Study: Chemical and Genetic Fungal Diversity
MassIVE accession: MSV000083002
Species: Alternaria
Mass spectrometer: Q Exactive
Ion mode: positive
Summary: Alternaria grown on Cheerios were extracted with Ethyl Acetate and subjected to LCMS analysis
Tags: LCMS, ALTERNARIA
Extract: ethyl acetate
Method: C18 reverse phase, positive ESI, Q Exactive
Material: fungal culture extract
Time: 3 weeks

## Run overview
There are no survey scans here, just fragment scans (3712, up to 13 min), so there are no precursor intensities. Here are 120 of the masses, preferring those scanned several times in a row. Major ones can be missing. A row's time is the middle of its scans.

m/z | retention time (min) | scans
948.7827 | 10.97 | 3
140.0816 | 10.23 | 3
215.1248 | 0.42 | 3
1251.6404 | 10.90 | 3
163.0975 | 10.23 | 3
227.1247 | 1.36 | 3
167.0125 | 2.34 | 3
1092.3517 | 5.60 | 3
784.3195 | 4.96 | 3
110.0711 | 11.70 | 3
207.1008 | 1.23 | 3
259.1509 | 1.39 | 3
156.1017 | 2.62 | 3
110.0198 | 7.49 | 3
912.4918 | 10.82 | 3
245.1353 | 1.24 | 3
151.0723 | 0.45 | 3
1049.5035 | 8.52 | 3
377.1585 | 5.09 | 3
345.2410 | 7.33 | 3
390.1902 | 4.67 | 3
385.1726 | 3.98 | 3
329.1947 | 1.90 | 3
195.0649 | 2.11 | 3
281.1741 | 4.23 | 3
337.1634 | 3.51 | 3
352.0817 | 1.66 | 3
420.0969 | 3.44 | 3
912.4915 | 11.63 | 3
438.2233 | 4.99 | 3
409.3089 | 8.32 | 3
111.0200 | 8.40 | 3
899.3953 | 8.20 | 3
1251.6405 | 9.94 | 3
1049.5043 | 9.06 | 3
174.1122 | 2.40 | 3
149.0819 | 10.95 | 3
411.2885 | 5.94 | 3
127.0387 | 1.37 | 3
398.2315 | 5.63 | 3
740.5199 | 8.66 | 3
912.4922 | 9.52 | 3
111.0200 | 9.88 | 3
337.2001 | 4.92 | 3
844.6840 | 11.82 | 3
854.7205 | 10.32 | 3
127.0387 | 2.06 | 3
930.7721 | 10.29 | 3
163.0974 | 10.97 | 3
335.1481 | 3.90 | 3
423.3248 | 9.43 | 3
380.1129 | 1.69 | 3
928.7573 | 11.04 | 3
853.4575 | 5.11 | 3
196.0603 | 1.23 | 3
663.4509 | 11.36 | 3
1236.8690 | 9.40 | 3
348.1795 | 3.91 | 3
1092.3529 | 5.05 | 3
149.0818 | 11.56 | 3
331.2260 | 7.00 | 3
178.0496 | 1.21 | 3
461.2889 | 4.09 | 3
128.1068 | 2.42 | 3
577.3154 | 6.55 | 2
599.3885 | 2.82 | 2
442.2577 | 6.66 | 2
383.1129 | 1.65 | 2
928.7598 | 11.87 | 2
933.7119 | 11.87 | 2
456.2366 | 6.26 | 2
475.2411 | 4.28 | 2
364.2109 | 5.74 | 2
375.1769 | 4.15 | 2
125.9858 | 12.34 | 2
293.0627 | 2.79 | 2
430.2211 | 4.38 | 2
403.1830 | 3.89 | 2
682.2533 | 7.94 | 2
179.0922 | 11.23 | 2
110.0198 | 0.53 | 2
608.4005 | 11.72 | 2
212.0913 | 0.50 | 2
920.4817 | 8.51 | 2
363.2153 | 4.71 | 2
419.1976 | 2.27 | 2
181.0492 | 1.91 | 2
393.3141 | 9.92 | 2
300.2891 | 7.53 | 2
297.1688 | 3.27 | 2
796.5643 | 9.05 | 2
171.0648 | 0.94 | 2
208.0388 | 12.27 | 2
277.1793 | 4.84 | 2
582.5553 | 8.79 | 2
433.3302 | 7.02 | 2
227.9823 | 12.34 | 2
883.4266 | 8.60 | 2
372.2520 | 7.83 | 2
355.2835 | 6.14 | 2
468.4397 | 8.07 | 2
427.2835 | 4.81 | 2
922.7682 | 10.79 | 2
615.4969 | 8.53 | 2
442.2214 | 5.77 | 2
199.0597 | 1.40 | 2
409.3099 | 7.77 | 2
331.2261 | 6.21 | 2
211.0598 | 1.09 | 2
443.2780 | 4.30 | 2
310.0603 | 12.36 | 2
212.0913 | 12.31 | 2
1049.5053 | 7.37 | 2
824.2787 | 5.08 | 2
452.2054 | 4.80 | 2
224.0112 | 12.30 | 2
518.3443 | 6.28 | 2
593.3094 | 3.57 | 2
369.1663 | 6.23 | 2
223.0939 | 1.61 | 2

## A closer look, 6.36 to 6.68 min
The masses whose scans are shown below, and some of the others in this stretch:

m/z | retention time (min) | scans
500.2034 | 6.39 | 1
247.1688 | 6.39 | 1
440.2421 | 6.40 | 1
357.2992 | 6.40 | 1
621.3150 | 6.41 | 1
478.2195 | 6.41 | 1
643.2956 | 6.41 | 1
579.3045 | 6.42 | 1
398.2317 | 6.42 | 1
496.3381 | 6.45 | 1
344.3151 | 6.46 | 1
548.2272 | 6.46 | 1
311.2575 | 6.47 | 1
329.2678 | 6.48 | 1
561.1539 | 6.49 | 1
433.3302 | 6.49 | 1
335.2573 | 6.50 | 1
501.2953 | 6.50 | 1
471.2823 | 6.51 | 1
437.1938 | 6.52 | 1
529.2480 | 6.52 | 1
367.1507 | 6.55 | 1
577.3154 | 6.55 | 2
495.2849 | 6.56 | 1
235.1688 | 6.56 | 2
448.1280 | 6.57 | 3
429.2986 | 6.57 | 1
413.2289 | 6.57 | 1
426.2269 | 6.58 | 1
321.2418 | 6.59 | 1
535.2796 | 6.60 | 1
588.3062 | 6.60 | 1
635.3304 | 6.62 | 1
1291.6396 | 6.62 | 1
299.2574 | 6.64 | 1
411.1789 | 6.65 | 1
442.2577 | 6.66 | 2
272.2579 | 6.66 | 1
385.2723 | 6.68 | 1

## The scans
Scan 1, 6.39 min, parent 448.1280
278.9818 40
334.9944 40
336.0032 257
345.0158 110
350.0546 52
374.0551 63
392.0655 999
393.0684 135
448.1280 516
Reads as metal adduct ion.

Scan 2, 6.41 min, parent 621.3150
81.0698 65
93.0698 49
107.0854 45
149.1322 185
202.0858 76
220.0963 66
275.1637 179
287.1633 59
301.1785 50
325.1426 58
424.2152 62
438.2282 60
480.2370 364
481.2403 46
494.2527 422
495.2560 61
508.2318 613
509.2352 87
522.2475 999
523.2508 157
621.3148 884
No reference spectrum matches. No confident formula. Low-mass fragments fit 149.1322 C11H17+, 81.0698 C6H9+.

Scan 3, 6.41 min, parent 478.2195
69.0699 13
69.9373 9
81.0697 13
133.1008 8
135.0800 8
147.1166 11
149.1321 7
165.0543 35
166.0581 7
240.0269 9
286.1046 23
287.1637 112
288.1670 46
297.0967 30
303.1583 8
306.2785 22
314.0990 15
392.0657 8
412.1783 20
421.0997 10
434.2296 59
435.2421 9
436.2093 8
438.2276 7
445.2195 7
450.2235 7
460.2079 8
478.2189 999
Peaks explained: 434.2296 C25H33NNaO4+, 287.1637 C18H23O3+. Ion formula probably C26H33NNaO6+.

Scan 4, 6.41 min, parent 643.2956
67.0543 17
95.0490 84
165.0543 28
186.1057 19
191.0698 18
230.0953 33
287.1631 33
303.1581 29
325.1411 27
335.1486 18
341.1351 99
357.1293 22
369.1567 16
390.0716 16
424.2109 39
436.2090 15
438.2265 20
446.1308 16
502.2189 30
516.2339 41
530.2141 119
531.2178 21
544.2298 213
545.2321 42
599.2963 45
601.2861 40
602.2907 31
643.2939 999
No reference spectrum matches. No confident formula. Losses from the precursor: C2H2O to 601.2861. Low-mass fragments fit 95.0490 C6H7O+, 67.0543 C5H7+.

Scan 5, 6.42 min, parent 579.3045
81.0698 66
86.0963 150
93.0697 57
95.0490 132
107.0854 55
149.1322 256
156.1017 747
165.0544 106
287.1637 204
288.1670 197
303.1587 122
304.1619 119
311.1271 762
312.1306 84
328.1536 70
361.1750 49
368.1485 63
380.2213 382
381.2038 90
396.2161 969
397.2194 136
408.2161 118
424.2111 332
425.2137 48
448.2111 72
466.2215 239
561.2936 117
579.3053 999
Peaks explained: 396.2161 C24H30NO4+, 311.1271 C19H19O4+, 156.1017 C8H14NO2+. Ion formula probably C33H43N2O7+.

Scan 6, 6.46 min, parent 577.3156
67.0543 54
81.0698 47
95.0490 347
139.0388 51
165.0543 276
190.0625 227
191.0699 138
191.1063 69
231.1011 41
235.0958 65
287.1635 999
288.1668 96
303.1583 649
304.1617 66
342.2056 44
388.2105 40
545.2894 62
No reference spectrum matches. No confident formula. Low-mass fragments fit 139.0388 C7H7O3+, 95.0490 C6H7O+, 67.0543 C5H7+.

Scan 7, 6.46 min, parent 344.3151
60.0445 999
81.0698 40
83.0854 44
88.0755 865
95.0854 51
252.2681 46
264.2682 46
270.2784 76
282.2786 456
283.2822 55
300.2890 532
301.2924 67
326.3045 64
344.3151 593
Fragment formulas: 326.3045 C20H40NO2+, 300.2890 C18H38NO2+, 282.2786 C18H36NO+, 270.2784 C17H36NO+, 88.0755 C4H10NO+, 60.0445 C2H6NO+. C20H42NO3+; most likely C20H41NO3 as [M+H]+. No structure assigned.
Chance of each structure for C20H41NO3 [M+H]+:
  4-(hydroxymethyl)-2-methyl-6-tetradecyl-1,3-oxazinan-5-ol, CCCCCCCCCCCCCCC1OC(C)NC(CO)C1O: 0.39
  other: 0.61

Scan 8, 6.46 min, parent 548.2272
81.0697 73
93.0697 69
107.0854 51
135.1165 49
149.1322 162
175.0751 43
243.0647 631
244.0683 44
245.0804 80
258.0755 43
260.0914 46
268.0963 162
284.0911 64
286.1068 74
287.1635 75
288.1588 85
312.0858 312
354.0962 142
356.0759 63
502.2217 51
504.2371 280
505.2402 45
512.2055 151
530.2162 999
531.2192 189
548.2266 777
Peaks explained: 530.2162 C31H32NO7+, 504.2371 C30H34NO6+, 312.0858 C17H14NO5+, 268.0963 C16H14NO3+, 243.0647 C14H11O4+, 149.1322 C11H17+. C31H34NO8+; most likely C31H33NO8 as [M+H]+. No structure assigned.

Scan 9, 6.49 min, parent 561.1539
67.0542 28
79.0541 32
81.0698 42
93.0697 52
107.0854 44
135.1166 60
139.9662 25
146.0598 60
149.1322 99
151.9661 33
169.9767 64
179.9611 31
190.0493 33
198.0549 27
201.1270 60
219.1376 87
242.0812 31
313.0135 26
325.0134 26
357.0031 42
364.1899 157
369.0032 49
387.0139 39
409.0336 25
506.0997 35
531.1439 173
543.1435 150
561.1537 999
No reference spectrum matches. Tentative formulas, best first: C32H27ClN2NaO4+, score 0.35. Losses from the precursor: H2O to 543.1435, CH2O to 531.1439. Low-mass fragments fit 149.1322 C11H17+, 135.1166 C10H15+, 107.0854 C8H11+, 93.0697 C7H9+, 81.0698 C6H9+.

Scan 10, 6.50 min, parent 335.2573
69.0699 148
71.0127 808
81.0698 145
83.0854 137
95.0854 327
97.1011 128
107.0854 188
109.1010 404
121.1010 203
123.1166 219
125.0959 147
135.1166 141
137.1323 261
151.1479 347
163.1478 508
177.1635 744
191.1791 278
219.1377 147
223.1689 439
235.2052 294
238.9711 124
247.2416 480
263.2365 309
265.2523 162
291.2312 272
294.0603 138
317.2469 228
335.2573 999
Ion formula C21H35O3+; adduct and structure open.

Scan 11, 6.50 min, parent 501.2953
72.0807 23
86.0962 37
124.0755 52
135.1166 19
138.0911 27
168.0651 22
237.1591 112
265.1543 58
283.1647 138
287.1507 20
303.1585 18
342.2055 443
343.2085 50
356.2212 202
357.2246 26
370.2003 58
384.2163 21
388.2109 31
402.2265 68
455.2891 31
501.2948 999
Fragments: 402.2265 C23H32NO5+, 370.2003 C22H28NO4+, 356.2212 C22H30NO3+, 342.2055 C21H28NO3+, 283.1647 C14H23N2O4+, 237.1591 C13H21N2O2+. C28H41N2O6+; most likely C28H40N2O6 as [M+H]+. No structure assigned.

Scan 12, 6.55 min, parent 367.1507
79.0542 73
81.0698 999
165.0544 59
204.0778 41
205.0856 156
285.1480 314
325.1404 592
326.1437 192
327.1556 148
Ion formula probably C20H24NaO5+. Another ion of the same compound would help confirm this.

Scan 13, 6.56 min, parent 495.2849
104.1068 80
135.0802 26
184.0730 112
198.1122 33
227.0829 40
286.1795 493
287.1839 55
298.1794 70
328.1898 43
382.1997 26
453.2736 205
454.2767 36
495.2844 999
Peaks explained: 453.2736 C27H37N2O4+, 286.1795 C18H24NO2+. Ion formula C29H39N2O5+; adduct and structure open.

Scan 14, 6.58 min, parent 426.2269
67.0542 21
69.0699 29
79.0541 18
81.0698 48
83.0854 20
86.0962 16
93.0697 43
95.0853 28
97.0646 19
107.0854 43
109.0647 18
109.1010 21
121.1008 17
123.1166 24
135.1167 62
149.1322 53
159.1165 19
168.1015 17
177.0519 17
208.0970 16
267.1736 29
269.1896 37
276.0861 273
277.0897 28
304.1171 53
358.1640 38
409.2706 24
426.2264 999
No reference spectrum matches. Tentative formulas, best first: C25H32NO5+, score 0.69. Assuming C25H32NO5+: assigned product ions: 304.1171 C16H18NO5+, 276.0861 C14H14NO5+, 149.1322 C11H17+, 135.1167 C10H15+. Losses from the precursor: C5H8 to 358.1640.

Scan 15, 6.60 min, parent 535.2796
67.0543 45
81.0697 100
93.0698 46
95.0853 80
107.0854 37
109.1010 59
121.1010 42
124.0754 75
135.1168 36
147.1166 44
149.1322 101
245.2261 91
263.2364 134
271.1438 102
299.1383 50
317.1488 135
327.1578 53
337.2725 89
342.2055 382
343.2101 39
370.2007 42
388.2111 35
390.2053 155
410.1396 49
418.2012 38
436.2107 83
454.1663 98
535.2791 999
Peaks explained: 390.2053 C25H28NO3+, 342.2055 C21H28NO3+, 317.1488 C17H21N2O4+. Ion formula probably C31H39N2O6+.

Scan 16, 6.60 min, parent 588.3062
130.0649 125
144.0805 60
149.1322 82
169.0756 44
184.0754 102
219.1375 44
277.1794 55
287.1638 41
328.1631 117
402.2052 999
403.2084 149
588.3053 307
Assigned product ions: 402.2052 C26H28NO3+, 130.0649 C9H8N+. Ion formula probably C34H42N3O6+.

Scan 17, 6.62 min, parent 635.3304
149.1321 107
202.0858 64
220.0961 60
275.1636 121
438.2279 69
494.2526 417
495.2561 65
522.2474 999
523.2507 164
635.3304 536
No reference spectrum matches. Tentative formulas, best first: C36H47N2O8+, score 0.11. Low-mass fragments fit 149.1321 C11H17+.

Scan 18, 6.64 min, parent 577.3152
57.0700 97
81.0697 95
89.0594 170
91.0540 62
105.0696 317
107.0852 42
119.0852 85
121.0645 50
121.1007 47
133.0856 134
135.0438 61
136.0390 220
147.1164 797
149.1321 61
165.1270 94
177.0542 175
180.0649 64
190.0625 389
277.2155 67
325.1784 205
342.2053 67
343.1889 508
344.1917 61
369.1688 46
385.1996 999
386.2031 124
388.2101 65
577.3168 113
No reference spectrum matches. No confident formula. Low-mass fragments fit 147.1164 C11H15+, 133.0856 C6H13O3+, 105.0696 C8H9+, 89.0594 C4H9O2+, 57.0700 C4H9+. Commonly read as 89.0594 (polyethylene glycol unit), though other structures fit.

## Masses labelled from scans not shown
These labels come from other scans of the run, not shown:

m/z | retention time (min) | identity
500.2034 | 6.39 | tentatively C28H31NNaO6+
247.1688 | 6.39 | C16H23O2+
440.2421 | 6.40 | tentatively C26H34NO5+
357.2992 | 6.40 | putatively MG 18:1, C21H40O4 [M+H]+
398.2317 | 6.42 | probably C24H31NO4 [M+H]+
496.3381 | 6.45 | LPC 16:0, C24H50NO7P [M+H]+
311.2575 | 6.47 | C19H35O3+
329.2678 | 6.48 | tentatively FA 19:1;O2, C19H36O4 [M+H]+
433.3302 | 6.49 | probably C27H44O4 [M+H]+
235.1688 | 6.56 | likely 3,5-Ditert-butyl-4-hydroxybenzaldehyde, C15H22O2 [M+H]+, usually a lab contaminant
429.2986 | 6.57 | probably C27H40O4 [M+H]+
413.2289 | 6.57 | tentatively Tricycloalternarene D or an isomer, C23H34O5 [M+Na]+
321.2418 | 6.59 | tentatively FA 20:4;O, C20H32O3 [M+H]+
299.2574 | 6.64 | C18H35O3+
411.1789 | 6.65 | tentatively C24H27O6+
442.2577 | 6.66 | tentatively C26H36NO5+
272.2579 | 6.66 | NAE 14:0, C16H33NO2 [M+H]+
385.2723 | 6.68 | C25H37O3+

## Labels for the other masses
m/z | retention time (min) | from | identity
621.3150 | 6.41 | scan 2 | no label
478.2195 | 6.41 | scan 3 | tentatively C26H33NNaO6+
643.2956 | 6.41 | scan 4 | no label
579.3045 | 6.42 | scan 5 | tentatively C33H43N2O7+
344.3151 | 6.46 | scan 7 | probably C20H41NO3 [M+H]+
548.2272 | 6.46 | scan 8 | probably C31H33NO8 [M+H]+
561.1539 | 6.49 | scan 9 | no label
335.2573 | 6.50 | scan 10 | C21H35O3+
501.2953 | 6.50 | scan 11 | probably C28H40N2O6 [M+H]+
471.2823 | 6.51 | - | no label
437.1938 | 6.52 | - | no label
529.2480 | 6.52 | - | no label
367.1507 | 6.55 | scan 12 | tentatively C20H24NaO5+
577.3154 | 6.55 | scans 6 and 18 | no label
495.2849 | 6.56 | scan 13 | C29H39N2O5+
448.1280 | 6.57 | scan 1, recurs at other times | probably a metal adduct ion (perhaps background, or a peak's tail)
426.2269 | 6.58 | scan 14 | no label
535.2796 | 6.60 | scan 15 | tentatively C31H39N2O6+
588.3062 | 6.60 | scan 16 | tentatively C34H42N3O6+
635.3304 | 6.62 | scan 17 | no label
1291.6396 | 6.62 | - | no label